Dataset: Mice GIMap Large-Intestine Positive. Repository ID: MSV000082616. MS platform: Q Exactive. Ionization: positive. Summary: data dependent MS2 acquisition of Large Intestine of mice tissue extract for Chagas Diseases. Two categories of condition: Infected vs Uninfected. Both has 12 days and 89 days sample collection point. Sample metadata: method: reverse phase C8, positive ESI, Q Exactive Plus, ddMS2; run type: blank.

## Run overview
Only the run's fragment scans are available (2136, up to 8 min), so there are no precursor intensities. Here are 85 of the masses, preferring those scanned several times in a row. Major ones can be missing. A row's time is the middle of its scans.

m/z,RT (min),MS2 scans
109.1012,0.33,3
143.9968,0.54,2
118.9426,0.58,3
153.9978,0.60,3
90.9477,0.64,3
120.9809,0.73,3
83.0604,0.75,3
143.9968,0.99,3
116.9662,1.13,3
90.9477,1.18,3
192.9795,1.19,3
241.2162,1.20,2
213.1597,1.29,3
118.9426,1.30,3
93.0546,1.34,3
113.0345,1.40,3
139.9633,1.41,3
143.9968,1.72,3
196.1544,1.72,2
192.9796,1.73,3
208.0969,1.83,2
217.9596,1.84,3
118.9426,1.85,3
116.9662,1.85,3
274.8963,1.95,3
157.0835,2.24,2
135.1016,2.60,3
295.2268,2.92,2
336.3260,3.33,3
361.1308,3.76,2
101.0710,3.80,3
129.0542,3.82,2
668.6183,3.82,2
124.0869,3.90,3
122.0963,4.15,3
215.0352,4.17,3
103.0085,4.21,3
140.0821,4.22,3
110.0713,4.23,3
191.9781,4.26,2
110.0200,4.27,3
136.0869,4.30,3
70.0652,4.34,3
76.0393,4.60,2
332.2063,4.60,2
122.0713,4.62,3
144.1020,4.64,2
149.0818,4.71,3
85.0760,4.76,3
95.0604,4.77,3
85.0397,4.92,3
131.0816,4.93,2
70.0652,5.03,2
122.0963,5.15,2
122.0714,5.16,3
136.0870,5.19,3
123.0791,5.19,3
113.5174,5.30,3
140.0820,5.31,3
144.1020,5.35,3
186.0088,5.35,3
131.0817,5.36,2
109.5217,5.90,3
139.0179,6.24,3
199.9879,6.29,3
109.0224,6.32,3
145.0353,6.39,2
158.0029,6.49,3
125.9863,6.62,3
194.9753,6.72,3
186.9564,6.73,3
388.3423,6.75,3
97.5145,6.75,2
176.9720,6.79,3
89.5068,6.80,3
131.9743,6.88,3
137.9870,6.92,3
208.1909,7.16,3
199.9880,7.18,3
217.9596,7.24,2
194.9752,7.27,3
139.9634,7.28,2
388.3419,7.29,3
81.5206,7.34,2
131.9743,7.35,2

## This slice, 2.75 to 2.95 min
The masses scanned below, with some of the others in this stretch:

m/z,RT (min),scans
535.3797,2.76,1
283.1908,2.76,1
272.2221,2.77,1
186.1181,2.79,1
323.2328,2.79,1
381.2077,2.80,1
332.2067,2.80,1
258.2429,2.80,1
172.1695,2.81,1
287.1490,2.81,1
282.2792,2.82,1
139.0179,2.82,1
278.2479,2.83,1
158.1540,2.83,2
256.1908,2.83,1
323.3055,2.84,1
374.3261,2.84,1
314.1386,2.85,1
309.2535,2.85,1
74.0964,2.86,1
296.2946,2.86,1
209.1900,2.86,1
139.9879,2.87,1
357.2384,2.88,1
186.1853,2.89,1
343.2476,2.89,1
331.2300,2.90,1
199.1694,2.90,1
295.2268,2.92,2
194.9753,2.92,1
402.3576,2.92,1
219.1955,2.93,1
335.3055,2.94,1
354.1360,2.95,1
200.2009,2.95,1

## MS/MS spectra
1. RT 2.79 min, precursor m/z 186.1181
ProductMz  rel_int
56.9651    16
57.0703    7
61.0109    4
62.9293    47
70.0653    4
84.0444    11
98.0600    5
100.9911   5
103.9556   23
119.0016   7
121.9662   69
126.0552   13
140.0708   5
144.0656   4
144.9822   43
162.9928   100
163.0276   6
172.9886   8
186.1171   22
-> Not annotated.

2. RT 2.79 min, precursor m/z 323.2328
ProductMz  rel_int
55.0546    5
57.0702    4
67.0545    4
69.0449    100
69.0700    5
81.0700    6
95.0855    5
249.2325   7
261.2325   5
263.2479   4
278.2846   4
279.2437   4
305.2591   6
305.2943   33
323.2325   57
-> Best ion formula, uncertain: C18H31N2O3+.
Annotated peaks:
- 55.0546 C4H7+
- 57.0702 C4H9+
- 67.0545 C5H7+
- 69.0449 C3H5N2+
- 69.0700 C5H9+
- 81.0700 C6H9+
- 95.0855 C7H11+
- 249.2325 C16H29N2+
- 261.2325 C17H29N2+
- 279.2437 C17H31N2O+
- 323.2325 precursor

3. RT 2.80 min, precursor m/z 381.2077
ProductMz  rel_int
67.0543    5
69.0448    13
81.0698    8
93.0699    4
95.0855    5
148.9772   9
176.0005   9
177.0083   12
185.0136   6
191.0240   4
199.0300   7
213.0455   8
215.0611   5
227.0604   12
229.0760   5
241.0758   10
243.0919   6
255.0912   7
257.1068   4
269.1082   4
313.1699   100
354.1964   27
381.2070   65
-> Tentative formulas, best first: C25H25N4+, score 0.37. Neutral losses: HCN to 354.1964. By mass alone: 81.0698 C6H9+, 69.0448 C3H5N2+, 67.0543 C5H7+.

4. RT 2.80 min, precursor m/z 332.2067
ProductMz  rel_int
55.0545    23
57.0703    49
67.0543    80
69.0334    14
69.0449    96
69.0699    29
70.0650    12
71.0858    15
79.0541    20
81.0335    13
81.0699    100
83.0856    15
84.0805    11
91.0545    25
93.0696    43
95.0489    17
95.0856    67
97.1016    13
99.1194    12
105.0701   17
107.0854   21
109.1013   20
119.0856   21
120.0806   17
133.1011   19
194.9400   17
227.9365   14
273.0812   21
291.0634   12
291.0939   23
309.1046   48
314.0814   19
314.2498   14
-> Best ion formula, uncertain: C16H30NO6+.
Annotated peaks:
- 55.0545 C4H7+
- 57.0703 C4H9+
- 67.0543 C5H7+
- 69.0334 C4H5O+
- 69.0699 C5H9+
- 70.0650 C4H8N+
- 71.0858 C5H11+
- 79.0541 C6H7+
- 81.0335 C5H5O+
- 81.0699 C6H9+
- 83.0856 C6H11+
- 84.0805 C5H10N+
- 91.0545 C7H7+
- 93.0696 C7H9+
- 95.0489 C6H7O+
- 95.0856 C7H11+
- 97.1016 C7H13+
- 105.0701 C8H9+
- 107.0854 C8H11+
- 109.1013 C8H13+
- 119.0856 C9H11+
- 120.0806 C8H10N+
- 133.1011 C10H13+

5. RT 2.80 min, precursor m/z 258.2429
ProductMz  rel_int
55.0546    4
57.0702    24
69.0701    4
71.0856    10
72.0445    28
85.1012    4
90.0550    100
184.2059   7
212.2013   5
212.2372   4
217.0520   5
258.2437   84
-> Likely formula C15H31NO2 ([M+H]+, ion C15H32NO2+).
Annotated peaks:
- 55.0546 C4H7+
- 57.0702 C4H9+
- 69.0701 C5H9+
- 71.0856 C5H11+
- 72.0445 C3H6NO+
- 85.1012 C6H13+
- 90.0550 C3H8NO2+
- 184.2059 C12H26N+
- 212.2013 C13H26NO+
- 212.2372 C14H30N+
- 258.2437 precursor

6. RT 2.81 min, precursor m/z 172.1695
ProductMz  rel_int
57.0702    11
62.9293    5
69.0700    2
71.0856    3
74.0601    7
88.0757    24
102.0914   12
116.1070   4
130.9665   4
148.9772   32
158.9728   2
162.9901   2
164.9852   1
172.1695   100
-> Likely formula C10H21NO ([M+H]+, ion C10H22NO+).
Chance of each structure for C10H21NO [M+H]+:
- Decanamide, CCCCCCCCCC(N)=O, p=0.49
- not listed, p=0.51
Annotated peaks:
- 57.0702 C4H9+
- 69.0700 C5H9+
- 71.0856 C5H11+
- 74.0601 C3H8NO+
- 88.0757 C4H10NO+
- 102.0914 C5H12NO+
- 116.1070 C6H14NO+
- 172.1695 precursor

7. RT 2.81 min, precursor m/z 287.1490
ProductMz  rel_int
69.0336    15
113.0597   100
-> Tentatively C=C(C)C(=O)OCCOCCOCCOC(=O)C(=C)C or a related isomer (C14H22O6, [M+H]+).
Chance of each structure for C14H22O6 [M+H]+:
- C=C(C)C(=O)OCCOCCOCCOC(=O)C(=C)C, p=0.39
- not listed, p=0.61
Annotated peaks:
- 69.0336 C4H5O+
- 113.0597 C6H9O2+

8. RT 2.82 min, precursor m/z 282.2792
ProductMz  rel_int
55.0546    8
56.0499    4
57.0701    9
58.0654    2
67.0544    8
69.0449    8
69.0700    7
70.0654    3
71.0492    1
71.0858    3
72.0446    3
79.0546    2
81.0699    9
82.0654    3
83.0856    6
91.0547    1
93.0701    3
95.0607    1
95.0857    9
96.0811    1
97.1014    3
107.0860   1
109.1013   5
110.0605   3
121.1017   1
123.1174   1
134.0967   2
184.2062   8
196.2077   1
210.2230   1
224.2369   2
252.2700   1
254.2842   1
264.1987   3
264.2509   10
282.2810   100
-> Neutral losses: CO to 254.2842. By mass alone: 109.1013 C8H13+, 97.1014 C7H13+, 96.0811 C6H10N+, 95.0857 C7H11+, 83.0856 C6H11+, 82.0654 C5H8N+, 81.0699 C6H9+, 79.0546 C6H7+, 72.0446 C3H6NO+, 71.0858 C5H11+, 71.0492 C4H7O+, 70.0654 C4H8N+, 69.0700 C5H9+, 69.0449 C3H5N2+, 67.0544 C5H7+, 58.0654 C3H8N+, 57.0701 C4H9+, 56.0499 C3H6N+, 55.0546 C4H7+. Possible markers: 70.0654 (proline immonium).

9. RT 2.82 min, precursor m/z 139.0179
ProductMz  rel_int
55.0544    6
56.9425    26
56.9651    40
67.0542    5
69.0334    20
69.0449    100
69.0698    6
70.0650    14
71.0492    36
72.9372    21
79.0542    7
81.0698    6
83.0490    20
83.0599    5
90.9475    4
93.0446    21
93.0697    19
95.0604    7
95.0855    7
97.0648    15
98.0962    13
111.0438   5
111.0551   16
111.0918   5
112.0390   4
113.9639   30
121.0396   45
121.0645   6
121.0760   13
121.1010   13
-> By mass alone: 93.0446 C5H5N2+.

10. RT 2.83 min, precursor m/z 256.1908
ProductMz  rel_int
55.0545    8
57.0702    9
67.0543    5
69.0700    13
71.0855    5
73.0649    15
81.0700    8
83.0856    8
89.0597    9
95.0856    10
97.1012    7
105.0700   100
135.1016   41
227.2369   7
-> Likely formula C14H22O3 ([M+NH4]+, ion C14H26NO3+).
Chance of each structure for C14H22O3 [M+NH4]+:
- CCOCCOCCOC(C)c1ccccc1 (in silico), p=0.15
- not listed, p=0.85
Annotated peaks:
- 55.0545 C4H7+
- 57.0702 C4H9+
- 67.0543 C5H7+
- 69.0700 C5H9+
- 71.0855 C5H11+
- 73.0649 C4H9O+
- 81.0700 C6H9+
- 83.0856 C6H11+
- 95.0856 C7H11+
- 97.1012 C7H13+
- 105.0700 C8H9+
- 135.1016 C6H15O3+

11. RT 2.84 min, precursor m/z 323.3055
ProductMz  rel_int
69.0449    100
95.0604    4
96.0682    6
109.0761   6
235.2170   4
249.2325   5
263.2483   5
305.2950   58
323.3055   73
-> Likely formula C20H38N2O ([M+H]+, ion C20H39N2O+).
Annotated peaks:
- 69.0449 C3H5N2+
- 95.0604 C5H7N2+
- 109.0761 C6H9N2+
- 235.2170 C15H27N2+
- 249.2325 C16H29N2+
- 263.2483 C17H31N2+
- 305.2950 C20H37N2+
- 323.3055 precursor

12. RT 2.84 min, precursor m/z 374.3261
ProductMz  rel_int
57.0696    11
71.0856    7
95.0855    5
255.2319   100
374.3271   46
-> Tentatively bis(2-hydroxyethyl)-methyl-(2-tetradecanoyloxyethyl)azanium, CCCCCCCCCCCCCC(=O)OCC[N+](C)(CCO)CCO or a related isomer (C21H44NO4, [M]+).
Annotated peaks:
- 57.0696 C4H9+
- 71.0856 C5H11+
- 95.0855 C7H11+
- 255.2319 C16H31O2+
- 374.3271 precursor

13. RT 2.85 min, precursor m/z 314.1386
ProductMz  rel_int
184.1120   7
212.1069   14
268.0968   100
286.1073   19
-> [M+H]+ of C18H19NO4: Coumarin 314, CCOC(=O)c1cc2cc3c4c(c2oc1=O)CCCN4CCC3.
Chance of each structure for C18H19NO4 [M+H]+:
- Coumarin 314, CCOC(=O)c1cc2cc3c4c(c2oc1=O)CCCN4CCC3, p=0.90
- not listed, p=0.10
Annotated peaks:
- 184.1120 C13H14N+
- 212.1069 C14H14NO+
- 268.0968 C16H14NO3+
- 286.1073 C16H16NO4+

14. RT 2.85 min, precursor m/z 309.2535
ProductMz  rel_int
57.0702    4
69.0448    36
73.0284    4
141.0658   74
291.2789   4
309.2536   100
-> Best ion formula, uncertain: C18H33N2O2+.
Annotated peaks:
- 57.0702 C4H9+
- 69.0448 C3H5N2+
- 73.0284 C3H5O2+
- 141.0658 C6H9N2O2+
- 309.2536 precursor

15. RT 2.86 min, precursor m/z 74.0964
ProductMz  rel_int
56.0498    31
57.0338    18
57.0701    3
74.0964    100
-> Best ion formula, uncertain: C4H12N+.

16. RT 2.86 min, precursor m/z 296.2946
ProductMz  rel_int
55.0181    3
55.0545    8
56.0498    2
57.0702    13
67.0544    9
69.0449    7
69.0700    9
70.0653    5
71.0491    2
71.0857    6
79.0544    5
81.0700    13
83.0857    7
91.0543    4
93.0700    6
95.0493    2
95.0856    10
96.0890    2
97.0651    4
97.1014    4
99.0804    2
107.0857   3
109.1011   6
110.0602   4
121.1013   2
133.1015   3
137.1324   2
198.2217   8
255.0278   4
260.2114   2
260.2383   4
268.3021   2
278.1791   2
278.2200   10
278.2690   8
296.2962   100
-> Likely formula C19H37NO ([M+H]+, ion C19H38NO+). A better scan would help confirm this.
Annotated peaks:
- 55.0181 C3H3O+
- 55.0545 C4H7+
- 56.0498 C3H6N+
- 57.0702 C4H9+
- 67.0544 C5H7+
- 69.0700 C5H9+
- 70.0653 C4H8N+
- 71.0857 C5H11+
- 79.0544 C6H7+
- 81.0700 C6H9+
- 83.0857 C6H11+
- 91.0543 C7H7+
- 93.0700 C7H9+
- 95.0493 C6H7O+
- 95.0856 C7H11+
- 97.0651 C6H9O+
- 97.1014 C7H13+
- 99.0804 C6H11O+
- 107.0857 C8H11+
- 109.1011 C8H13+
- 121.1013 C9H13+
- 133.1015 C10H13+
- 137.1324 C10H17+
- 198.2217 C13H28N+
- 296.2962 precursor

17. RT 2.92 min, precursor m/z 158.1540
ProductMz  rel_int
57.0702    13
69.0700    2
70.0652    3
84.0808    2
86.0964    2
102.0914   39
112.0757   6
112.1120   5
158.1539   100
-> Likely formula C9H19NO ([M+H]+, ion C9H20NO+).
Chance of each structure for C9H19NO [M+H]+:
- N,N-dibutylformamide, CCCCN(C=O)CCCC, p=0.12
- N-(2-methylpropyl)pentanamide, CCCCC(=O)NCC(C)C, p=0.04
- not listed, p=0.84
Annotated peaks:
- 57.0702 C4H9+
- 69.0700 C5H9+
- 70.0652 C4H8N+
- 84.0808 C5H10N+
- 86.0964 C5H12N+
- 102.0914 C5H12NO+
- 112.1120 C7H14N+
- 158.1539 precursor

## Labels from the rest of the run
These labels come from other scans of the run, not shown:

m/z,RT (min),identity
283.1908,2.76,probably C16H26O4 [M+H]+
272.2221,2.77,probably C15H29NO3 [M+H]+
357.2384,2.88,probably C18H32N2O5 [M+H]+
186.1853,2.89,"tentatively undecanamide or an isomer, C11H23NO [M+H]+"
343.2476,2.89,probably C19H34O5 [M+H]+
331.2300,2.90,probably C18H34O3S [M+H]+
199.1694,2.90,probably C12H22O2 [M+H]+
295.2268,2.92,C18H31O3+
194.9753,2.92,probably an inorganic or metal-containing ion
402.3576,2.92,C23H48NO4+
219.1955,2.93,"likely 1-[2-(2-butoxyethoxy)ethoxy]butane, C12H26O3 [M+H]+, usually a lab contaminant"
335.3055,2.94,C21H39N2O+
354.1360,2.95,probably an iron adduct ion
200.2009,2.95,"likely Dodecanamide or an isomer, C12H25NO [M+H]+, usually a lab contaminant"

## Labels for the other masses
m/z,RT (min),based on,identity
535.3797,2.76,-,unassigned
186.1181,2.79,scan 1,unassigned
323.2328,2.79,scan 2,tentatively C18H31N2O3+
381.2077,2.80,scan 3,unassigned
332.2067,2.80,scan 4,tentatively C16H30NO6+
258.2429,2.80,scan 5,probably C15H31NO2 [M+H]+
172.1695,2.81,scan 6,probably C10H21NO [M+H]+
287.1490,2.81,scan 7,"tentatively C=C(C)C(=O)OCCOCCOCCOC(=O)C(=C)C or an isomer, C14H22O6 [M+H]+, usually a lab contaminant"
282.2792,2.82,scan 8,unassigned
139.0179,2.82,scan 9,unassigned
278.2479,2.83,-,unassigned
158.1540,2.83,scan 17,probably C9H19NO [M+H]+
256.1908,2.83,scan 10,probably C14H22O3 [M+NH4]+
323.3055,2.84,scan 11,probably C20H38N2O [M+H]+
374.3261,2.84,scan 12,"tentatively bis(2-hydroxyethyl)-methyl-(2-tetradecanoyloxyethyl)azanium or an isomer, C21H44NO4 [M]+, usually a lab contaminant"
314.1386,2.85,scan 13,"Coumarin 314, C18H19NO4 [M+H]+, usually a lab contaminant"
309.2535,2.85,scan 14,tentatively C18H33N2O2+
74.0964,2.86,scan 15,tentatively C4H12N+
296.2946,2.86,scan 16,probably C19H37NO [M+H]+
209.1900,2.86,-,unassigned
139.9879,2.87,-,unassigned